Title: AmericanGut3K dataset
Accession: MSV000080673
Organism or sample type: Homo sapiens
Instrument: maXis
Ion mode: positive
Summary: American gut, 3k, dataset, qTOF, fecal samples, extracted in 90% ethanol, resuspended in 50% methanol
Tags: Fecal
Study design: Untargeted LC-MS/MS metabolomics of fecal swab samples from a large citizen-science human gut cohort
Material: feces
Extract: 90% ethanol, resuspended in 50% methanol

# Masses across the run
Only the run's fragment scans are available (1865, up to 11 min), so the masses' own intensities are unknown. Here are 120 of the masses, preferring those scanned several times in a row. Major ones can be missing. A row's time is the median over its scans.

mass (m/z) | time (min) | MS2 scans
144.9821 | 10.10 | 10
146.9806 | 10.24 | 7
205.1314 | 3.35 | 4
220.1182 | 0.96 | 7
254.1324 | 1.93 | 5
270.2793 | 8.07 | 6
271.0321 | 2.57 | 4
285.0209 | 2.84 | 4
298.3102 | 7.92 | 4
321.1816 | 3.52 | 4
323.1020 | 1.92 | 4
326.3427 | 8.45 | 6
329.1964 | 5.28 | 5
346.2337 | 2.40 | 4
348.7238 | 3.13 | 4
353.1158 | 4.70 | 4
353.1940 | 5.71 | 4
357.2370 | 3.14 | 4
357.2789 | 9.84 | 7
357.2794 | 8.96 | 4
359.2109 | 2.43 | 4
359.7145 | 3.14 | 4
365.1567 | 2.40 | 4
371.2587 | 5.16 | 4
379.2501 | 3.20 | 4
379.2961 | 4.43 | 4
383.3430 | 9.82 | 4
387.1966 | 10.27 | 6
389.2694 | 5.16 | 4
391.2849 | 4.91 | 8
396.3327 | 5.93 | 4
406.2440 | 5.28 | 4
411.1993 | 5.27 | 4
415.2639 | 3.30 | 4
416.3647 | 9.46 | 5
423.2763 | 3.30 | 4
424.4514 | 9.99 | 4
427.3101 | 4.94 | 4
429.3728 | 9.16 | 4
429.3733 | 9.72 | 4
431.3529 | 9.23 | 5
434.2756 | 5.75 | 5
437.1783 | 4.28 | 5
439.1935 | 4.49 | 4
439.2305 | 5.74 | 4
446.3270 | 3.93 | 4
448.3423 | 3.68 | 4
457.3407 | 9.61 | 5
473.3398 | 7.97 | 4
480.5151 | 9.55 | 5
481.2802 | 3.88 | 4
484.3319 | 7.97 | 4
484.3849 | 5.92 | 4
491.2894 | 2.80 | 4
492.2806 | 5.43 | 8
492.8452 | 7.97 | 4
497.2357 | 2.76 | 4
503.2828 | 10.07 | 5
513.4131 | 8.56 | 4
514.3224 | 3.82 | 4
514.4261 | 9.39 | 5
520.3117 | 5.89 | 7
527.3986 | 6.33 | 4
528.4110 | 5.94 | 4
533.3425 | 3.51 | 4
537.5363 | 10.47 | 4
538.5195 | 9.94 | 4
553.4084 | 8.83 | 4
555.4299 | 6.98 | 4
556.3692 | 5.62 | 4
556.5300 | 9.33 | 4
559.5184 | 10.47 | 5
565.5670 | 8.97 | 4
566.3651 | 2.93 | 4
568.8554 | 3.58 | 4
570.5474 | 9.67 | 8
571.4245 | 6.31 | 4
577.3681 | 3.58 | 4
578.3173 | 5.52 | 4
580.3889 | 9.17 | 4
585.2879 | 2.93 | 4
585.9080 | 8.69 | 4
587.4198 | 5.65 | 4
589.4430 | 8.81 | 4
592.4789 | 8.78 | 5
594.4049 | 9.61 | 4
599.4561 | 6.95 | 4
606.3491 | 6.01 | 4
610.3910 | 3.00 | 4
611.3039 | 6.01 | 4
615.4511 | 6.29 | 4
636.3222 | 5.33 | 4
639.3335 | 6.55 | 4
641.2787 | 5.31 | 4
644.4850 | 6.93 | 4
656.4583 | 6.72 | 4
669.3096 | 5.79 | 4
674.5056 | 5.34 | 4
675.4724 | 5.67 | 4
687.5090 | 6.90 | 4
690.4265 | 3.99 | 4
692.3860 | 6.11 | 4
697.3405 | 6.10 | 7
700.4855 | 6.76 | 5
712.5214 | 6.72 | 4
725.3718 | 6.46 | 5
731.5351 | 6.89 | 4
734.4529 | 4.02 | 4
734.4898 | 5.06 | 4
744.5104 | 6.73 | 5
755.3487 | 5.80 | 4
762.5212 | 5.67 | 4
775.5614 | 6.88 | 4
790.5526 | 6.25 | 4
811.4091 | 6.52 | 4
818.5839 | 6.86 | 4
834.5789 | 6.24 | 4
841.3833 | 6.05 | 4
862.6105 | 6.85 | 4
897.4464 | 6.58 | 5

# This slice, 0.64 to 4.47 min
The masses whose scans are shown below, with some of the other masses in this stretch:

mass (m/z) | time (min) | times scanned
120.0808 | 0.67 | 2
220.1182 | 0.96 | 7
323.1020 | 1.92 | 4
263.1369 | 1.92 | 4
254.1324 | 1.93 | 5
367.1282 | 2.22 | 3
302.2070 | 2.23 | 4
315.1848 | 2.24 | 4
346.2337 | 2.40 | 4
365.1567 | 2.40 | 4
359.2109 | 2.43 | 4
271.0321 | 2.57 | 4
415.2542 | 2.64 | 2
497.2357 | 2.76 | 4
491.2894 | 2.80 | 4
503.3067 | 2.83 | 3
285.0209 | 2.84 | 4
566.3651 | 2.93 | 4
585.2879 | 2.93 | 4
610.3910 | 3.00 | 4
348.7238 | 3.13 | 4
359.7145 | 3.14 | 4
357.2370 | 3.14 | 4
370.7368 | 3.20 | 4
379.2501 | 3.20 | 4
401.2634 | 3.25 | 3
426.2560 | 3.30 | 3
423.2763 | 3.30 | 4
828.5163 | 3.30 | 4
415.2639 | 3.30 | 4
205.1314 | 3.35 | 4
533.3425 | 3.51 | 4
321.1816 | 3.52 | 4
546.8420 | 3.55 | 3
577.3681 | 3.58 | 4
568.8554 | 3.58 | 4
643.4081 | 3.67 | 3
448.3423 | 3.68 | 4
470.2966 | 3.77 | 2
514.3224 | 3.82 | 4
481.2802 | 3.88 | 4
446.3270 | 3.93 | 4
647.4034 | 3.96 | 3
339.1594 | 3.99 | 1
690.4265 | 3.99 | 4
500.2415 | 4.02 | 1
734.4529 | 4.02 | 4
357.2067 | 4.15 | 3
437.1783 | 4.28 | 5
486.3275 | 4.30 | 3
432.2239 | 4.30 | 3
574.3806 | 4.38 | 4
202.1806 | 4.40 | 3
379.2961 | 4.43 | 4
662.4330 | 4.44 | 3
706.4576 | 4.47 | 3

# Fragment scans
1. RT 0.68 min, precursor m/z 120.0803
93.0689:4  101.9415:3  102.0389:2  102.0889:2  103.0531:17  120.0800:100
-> Composition C8H10N+; not identified further. Confidence 1.00.
Peak formulas, by exact mass:
120.0800 precursor
103.0531 C8H7+
93.0689 C7H9+

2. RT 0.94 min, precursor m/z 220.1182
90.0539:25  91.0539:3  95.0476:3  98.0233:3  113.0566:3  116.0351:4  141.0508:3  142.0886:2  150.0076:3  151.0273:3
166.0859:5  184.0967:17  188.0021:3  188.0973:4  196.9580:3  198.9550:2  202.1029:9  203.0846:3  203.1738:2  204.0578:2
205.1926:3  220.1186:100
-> Ion C9H18NO5+, likely [M+H]+ of C9H17NO5; structure open. Confidence 0.91.
Peak formulas, by exact mass:
220.1186 precursor
184.0967 C9H14NO3+
166.0859 C9H12NO2+
98.0233 C4H4NO2+
91.0539 C7H7+
90.0539 C3H8NO2+
Candidates for C9H17NO5 [M+H]+, with the chance of each:
pantothenic acid, CC(C)(CO)C(O)C(=O)NCCC(=O)O: 43%
none of these: 57%

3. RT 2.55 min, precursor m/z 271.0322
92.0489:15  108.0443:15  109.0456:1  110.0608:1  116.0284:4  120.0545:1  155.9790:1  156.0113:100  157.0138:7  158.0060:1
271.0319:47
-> [M+H]+ of sulfamethizole (C9H10N4O2S2); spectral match. Cc1nnc(NS(=O)(=O)c2ccc(N)cc2)s1. Compound class: Benzenoids > Benzene and substituted derivatives.
Peak formulas, by exact mass:
271.0319 precursor
156.0113 C6H6NO2S+
116.0284 C3H6N3S+
108.0443 C6H6NO+
92.0489 C6H6N+

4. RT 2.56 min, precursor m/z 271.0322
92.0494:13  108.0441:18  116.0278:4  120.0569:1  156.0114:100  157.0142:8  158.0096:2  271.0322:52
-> [M+H]+ of sulfamethizole (C9H10N4O2S2); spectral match. O=S(=O)(Nc1nnc(C)s1)c1ccc(N)cc1. Class: Benzenoids / Benzene and substituted derivatives.
Peak formulas, by exact mass:
271.0322 precursor
158.0096 C6H8NS2+
156.0114 C6H6NO2S+
116.0278 C3H6N3S+
108.0441 C6H6NO+
92.0494 C6H6N+

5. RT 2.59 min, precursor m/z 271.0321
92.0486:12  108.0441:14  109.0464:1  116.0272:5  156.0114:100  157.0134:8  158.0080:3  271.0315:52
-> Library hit: sulfamethizole; C9H10N4O2S2; [M+H]+; Cc1nnc(NS(=O)(=O)c2ccc(N)cc2)s1. (Benzenoids > Benzene and substituted derivatives).
Peak formulas, by exact mass:
271.0315 precursor
158.0080 C6H8NS2+
156.0114 C6H6NO2S+
116.0272 C3H6N3S+
108.0441 C6H6NO+
92.0486 C6H6N+

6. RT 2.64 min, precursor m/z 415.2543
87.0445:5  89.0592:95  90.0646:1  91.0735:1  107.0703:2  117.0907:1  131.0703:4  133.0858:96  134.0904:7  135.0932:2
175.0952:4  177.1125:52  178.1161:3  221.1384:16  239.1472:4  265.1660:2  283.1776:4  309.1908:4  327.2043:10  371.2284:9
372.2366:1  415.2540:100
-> [M+H]+, C18H38O10, O(CCOCCOCCOCCO)CCOCCOCCOCCOCCO, Nonaethylene glycol [level 2]. Compound class: Organooxygen compounds.
Peak formulas, by exact mass:
415.2540 precursor
371.2284 C16H35O9+
309.1908 C14H29O7+
239.1472 C10H23O6+
221.1384 C10H21O5+
177.1125 C8H17O4+
175.0952 C8H15O4+
133.0858 C6H13O3+
131.0703 C6H11O3+
107.0703 C4H11O3+
89.0592 C4H9O2+
87.0445 C4H7O2+

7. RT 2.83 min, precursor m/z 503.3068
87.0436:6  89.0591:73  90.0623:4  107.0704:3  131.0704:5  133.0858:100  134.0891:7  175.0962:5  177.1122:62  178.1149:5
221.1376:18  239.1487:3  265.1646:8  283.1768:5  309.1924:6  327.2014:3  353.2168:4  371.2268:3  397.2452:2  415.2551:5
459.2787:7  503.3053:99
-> C22H46O12, seen as [M+H]+. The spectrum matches undecaethylene glycol, OCCOCCOCCOCCOCCOCCOCCOCCOCCOCCOCCO (MSI level 2). Compound class: Organic oxygen compounds > Organooxygen compounds.
Peak formulas, by exact mass:
503.3053 precursor
327.2014 C14H31O8+
265.1646 C12H25O6+
239.1487 C10H23O6+
221.1376 C10H21O5+
177.1122 C8H17O4+
175.0962 C8H15O4+
133.0858 C6H13O3+
131.0704 C6H11O3+
107.0704 C4H11O3+
89.0591 C4H9O2+
87.0436 C4H7O2+

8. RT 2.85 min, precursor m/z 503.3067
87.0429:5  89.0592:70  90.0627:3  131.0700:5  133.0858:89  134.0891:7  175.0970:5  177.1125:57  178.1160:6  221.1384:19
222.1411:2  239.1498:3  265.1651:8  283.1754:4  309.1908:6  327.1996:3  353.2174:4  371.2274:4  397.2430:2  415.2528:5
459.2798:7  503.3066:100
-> C22H46O12, seen as [M+H]+. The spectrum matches undecaethylene glycol, OCCOCCOCCOCCOCCOCCOCCOCCOCCOCCOCCO (MSI level 2). Compound class: Organic oxygen compounds / Organooxygen compounds.
Peak formulas, by exact mass:
503.3066 precursor
327.1996 C14H31O8+
283.1754 C12H27O7+
265.1651 C12H25O6+
239.1498 C10H23O6+
221.1384 C10H21O5+
177.1125 C8H17O4+
175.0970 C8H15O4+
133.0858 C6H13O3+
131.0700 C6H11O3+
89.0592 C4H9O2+
87.0429 C4H7O2+

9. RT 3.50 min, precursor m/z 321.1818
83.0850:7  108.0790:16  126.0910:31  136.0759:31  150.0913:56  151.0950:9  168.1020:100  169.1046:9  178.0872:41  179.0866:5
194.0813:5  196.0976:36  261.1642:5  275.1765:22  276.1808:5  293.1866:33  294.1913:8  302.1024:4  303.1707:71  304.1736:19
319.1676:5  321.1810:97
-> Ion C17H25N2O4+, likely [M+H]+ of C17H24N2O4; structure open. Confidence 0.90.
Peak formulas, by exact mass:
321.1810 precursor
303.1707 C17H23N2O3+
293.1866 C16H25N2O3+
275.1765 C16H23N2O2+
196.0976 C10H14NO3+
194.0813 C10H12NO3+
168.1020 C9H14NO2+
150.0913 C9H12NO+
136.0759 C8H10NO+
126.0910 C7H12NO+
83.0850 C6H11+

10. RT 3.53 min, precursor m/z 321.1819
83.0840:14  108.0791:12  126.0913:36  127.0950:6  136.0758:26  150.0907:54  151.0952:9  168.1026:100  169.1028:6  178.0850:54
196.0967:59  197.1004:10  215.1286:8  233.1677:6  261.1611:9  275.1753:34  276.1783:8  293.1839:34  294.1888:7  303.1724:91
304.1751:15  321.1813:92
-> Ion C17H25N2O4+, likely [M+H]+ of C17H24N2O4; structure open. Confidence 0.90.
Peak formulas, by exact mass:
321.1813 precursor
293.1839 C16H25N2O3+
275.1753 C16H23N2O2+
215.1286 C11H19O4+
196.0967 C10H14NO3+
178.0850 C10H12NO2+
168.1026 C9H14NO2+
150.0907 C9H12NO+
136.0758 C8H10NO+
126.0913 C7H12NO+

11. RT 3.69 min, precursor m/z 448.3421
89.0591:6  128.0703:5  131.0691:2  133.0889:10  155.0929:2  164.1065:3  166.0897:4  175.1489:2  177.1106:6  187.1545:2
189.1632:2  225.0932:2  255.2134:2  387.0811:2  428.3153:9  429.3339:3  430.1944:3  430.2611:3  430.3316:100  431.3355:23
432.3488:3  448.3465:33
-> Composition C27H46NO4+; not identified further. Confidence 1.00. Class: Steroids and steroid derivatives.
Peak formulas, by exact mass:
448.3465 precursor
430.3316 C27H44NO3+
128.0703 C6H10NO2+

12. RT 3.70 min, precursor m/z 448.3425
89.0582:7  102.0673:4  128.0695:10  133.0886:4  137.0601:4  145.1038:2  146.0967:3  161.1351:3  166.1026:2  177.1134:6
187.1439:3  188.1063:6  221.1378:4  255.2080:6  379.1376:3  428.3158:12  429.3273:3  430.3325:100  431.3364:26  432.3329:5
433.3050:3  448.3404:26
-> Composition C27H46NO4+; not identified further. Confidence 1.00. Class: Steroids and steroid derivatives.
Peak formulas, by exact mass:
448.3404 precursor
430.3325 C27H44NO3+
188.1063 C12H14NO+
128.0695 C6H10NO2+

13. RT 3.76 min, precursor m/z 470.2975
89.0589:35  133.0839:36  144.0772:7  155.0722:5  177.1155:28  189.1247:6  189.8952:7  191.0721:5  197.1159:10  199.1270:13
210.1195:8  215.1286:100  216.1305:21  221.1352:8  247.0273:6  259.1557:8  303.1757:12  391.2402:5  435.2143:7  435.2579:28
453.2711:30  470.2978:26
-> Composition C21H44NO10+; not identified further. Confidence 0.95.
Peak formulas, by exact mass:
470.2978 precursor
453.2711 C21H41O10+
435.2579 C21H39O9+
215.1286 C11H19O4+
197.1159 C11H17O3+
177.1155 C11H15NO+•
89.0589 C4H9O2+

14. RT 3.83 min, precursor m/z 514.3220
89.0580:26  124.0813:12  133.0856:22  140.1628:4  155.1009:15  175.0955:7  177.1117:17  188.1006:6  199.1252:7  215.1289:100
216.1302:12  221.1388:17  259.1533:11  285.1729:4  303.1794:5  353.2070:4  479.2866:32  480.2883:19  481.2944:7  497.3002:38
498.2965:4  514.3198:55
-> Composition C23H48NO11+; not identified further. Confidence 0.95.
Peak formulas, by exact mass:
514.3198 precursor
479.2866 C23H43O10+
259.1533 C13H23O5+
221.1388 C10H21O5+
215.1289 C14H17NO+•
177.1117 C8H17O4+
175.0955 C8H15O4+
133.0856 C6H13O3+

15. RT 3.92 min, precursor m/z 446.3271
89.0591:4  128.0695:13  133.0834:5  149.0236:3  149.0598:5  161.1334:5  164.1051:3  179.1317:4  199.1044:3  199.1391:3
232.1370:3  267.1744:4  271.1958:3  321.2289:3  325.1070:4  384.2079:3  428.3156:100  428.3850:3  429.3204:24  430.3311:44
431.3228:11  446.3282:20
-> Composition C27H44NO4+; not identified further. Confidence 0.99. Class: Steroids and steroid derivatives.
Peak formulas, by exact mass:
446.3282 precursor
428.3156 C27H42NO3+
149.0598 C9H9O2+
128.0695 C6H10NO2+

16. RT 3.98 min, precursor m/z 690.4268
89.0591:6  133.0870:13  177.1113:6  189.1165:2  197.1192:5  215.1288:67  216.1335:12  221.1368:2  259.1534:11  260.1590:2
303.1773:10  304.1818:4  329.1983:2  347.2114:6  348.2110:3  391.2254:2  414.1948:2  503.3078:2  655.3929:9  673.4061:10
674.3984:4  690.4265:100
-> Composition C31H64NO15+; not identified further. Confidence 0.95.
Peak formulas, by exact mass:
690.4265 precursor
674.3984 C30H60NO15+
259.1534 C13H23O5+
215.1288 C14H17NO+•
177.1113 C8H17O4+
89.0591 C4H9O2+

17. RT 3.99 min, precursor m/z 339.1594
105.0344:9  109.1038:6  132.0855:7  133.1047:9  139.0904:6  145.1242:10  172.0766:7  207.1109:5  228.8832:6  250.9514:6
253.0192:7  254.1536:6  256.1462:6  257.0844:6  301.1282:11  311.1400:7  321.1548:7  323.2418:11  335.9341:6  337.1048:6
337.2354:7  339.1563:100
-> Tentative composition C21H23O4+.

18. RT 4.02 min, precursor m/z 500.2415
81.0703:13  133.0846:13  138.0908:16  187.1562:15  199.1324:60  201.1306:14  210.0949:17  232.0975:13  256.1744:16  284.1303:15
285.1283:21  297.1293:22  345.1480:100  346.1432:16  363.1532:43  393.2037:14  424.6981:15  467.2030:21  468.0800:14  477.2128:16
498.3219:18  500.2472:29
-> Small ions: 81.0703 C6H9+.

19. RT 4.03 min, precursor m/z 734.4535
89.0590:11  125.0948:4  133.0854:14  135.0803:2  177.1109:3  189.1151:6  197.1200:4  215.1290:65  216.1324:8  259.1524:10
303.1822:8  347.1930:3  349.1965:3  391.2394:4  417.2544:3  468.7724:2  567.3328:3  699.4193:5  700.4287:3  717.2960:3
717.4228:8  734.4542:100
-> Composition C33H68NO16+; not identified further. Confidence 0.95.
Peak formulas, by exact mass:
734.4542 precursor
717.4228 C33H65O16+
391.2394 C30H31+
349.1965 C27H25+
303.1822 C18H25NO3+•
259.1524 C13H23O5+
215.1290 C14H17NO+•
177.1109 C8H17O4+
133.0854 C6H13O3+
125.0948 C8H13O+
89.0590 C4H9O2+

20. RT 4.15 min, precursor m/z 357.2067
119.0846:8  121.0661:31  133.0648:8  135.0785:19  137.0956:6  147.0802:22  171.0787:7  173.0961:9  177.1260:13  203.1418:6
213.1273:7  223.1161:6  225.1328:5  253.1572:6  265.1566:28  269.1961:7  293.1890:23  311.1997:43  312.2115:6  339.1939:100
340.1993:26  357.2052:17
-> Composition C22H29O4+; not identified further. Confidence 0.98.
Peak formulas, by exact mass:
357.2052 precursor
339.1939 C22H27O3+
311.1997 C21H27O2+
293.1890 C21H25O+
265.1566 C19H21O+
253.1572 C18H21O+
213.1273 C15H17O+
203.1418 C14H19O+
177.1260 C12H17O+
173.0961 C12H13O+
147.0802 C10H11O+
137.0956 C9H13O+
133.0648 C9H9O+
119.0846 C9H11+
Candidates for C22H28O4 [M+H]+, with the chance of each:
CC(C(=O)O)C1CCC2C3CCC4=CC(=O)C=CC4(C)C3C(=O)CC12C: 12%
CC1CC2C3CCC4=CC(=O)C=CC4(C)C3C(O)CC2(C)C1C(=O)C=O: 6%
none of these: 82%

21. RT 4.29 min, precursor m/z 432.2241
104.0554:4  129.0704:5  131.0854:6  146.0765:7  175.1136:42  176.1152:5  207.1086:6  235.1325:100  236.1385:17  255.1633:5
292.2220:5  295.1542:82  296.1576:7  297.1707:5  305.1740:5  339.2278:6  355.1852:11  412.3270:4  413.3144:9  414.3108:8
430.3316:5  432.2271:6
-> Ion C20H34NO9+, likely [M+NH4]+ of C20H30O9; structure open. Confidence 0.94. Class: Carboxylic acids and derivatives.
Peak formulas, by exact mass:
305.1740 C18H25O4+
297.1707 C16H25O5+
295.1542 C16H23O5+
235.1325 C14H19O3+
131.0854 C10H11+
129.0704 C10H9+
Candidates for C20H30O9 [M+NH4]+, with the chance of each:
C=C(CCOC(C)=O)CC1CC(OC(C)=O)C(OC(C)=O)C(CCOC(C)=O)O1: 13%
CC(=O)OC(C)C(OC(C)=O)C(OC(C)=O)C(CCC1CCCC1=O)OC(C)=O (in silico): 3%
none of these: 84%

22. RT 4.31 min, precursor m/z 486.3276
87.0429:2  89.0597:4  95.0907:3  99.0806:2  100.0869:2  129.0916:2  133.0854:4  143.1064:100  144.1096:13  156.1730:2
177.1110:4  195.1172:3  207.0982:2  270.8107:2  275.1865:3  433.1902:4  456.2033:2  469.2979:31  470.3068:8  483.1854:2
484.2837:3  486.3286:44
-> Ion C22H48NO10+, likely [M+NH4]+ of C22H44O10; structure open. Confidence 0.97.
Peak formulas, by exact mass:
486.3286 precursor
469.2979 C22H45O10+
177.1110 C8H17O4+
143.1064 C8H15O2+
Candidates for C22H44O10 [M+NH4]+, with the chance of each:
CCCCCC(=O)OCCOCCOCCOCCOCCOCCOCCOCCO: 45%
none of these: 55%

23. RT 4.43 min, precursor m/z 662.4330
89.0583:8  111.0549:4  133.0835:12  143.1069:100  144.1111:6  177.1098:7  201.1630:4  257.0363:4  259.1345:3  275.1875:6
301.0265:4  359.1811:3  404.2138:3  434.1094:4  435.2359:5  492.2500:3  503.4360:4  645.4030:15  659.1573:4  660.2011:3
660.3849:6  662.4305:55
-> Composition C30H64NO14+; not identified further. Confidence 0.92.
Peak formulas, by exact mass:
662.4305 precursor
645.4030 C30H61O14+
201.1630 C15H21+
143.1069 C8H15O2+

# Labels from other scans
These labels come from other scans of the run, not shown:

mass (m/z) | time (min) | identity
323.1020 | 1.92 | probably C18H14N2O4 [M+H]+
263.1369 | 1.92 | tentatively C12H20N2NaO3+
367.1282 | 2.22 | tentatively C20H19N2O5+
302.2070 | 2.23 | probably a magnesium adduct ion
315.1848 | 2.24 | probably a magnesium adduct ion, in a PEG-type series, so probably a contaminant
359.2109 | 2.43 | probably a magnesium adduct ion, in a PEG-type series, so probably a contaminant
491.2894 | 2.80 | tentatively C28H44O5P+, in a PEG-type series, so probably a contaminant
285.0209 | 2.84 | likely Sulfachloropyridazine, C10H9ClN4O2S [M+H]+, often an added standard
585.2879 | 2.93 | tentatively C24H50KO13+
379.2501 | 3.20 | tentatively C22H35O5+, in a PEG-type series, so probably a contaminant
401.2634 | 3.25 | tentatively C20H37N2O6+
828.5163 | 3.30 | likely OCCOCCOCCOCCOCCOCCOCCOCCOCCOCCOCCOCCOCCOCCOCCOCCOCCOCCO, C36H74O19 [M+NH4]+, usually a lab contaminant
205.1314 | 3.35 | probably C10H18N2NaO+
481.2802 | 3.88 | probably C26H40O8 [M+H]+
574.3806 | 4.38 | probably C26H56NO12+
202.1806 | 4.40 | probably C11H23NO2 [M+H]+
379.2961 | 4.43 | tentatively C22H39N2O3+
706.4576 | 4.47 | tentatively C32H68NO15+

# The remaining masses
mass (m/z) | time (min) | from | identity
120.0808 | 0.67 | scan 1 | C8H10N+
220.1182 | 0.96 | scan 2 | probably C9H17NO5 [M+H]+
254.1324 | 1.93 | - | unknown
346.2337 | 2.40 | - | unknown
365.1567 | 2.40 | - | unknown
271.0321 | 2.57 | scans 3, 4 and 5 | putatively sulfamethizole, C9H10N4O2S2 [M+H]+, often an added standard
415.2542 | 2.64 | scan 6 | putatively Nonaethylene glycol, C18H38O10 [M+H]+, usually a lab contaminant
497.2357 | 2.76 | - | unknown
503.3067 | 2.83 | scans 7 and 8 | putatively undecaethylene glycol, C22H46O12 [M+H]+, usually a lab contaminant
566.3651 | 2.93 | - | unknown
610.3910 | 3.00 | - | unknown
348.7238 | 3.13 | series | probably a PEG-type polymer or detergent, one of a series with steps of C2H4O
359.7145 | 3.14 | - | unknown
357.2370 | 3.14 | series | probably a PEG-type polymer or detergent, one of a series with steps of C2H4O
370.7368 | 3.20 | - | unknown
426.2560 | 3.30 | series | probably a PEG-type polymer or detergent, one of a series with steps of C2H4O
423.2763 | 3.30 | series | probably a PEG-type polymer or detergent, one of a series with steps of C2H4O
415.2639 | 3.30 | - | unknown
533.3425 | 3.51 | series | probably a PEG-type polymer or detergent, one of a series with steps of C2H4O
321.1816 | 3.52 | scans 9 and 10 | probably C17H24N2O4 [M+H]+
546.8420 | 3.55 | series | probably a PEG-type polymer or detergent, one of a series with steps of C2H4O
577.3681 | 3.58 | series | probably a PEG-type polymer or detergent, one of a series with steps of C2H4O
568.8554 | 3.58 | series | probably a PEG-type polymer or detergent, one of a series with steps of C2H4O
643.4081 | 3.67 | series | probably a PEG-type polymer or detergent, one of a series with steps of C2H4O
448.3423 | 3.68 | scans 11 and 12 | C27H46NO4+
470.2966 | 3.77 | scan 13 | C21H44NO10+
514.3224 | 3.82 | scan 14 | C23H48NO11+
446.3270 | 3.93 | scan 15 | C27H44NO4+
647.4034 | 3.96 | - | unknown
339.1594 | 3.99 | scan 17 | tentatively C21H23O4+
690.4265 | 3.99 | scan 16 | C31H64NO15+
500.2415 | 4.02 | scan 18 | unknown
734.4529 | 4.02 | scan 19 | C33H68NO16+
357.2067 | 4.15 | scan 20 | C22H29O4+
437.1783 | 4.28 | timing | probably [M+Na]+ of the molecule that gives 432.2239 (C20H30O9)
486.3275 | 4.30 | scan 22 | probably C22H44O10 [M+NH4]+
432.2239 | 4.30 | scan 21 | probably C20H30O9 [M+NH4]+
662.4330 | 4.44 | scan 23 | C30H64NO14+

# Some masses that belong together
- At 4.30 min, 2 masses probably come from one molecule, C20H30O9: 432.2239 [M+NH4]+ and 437.1783 [M+Na]+.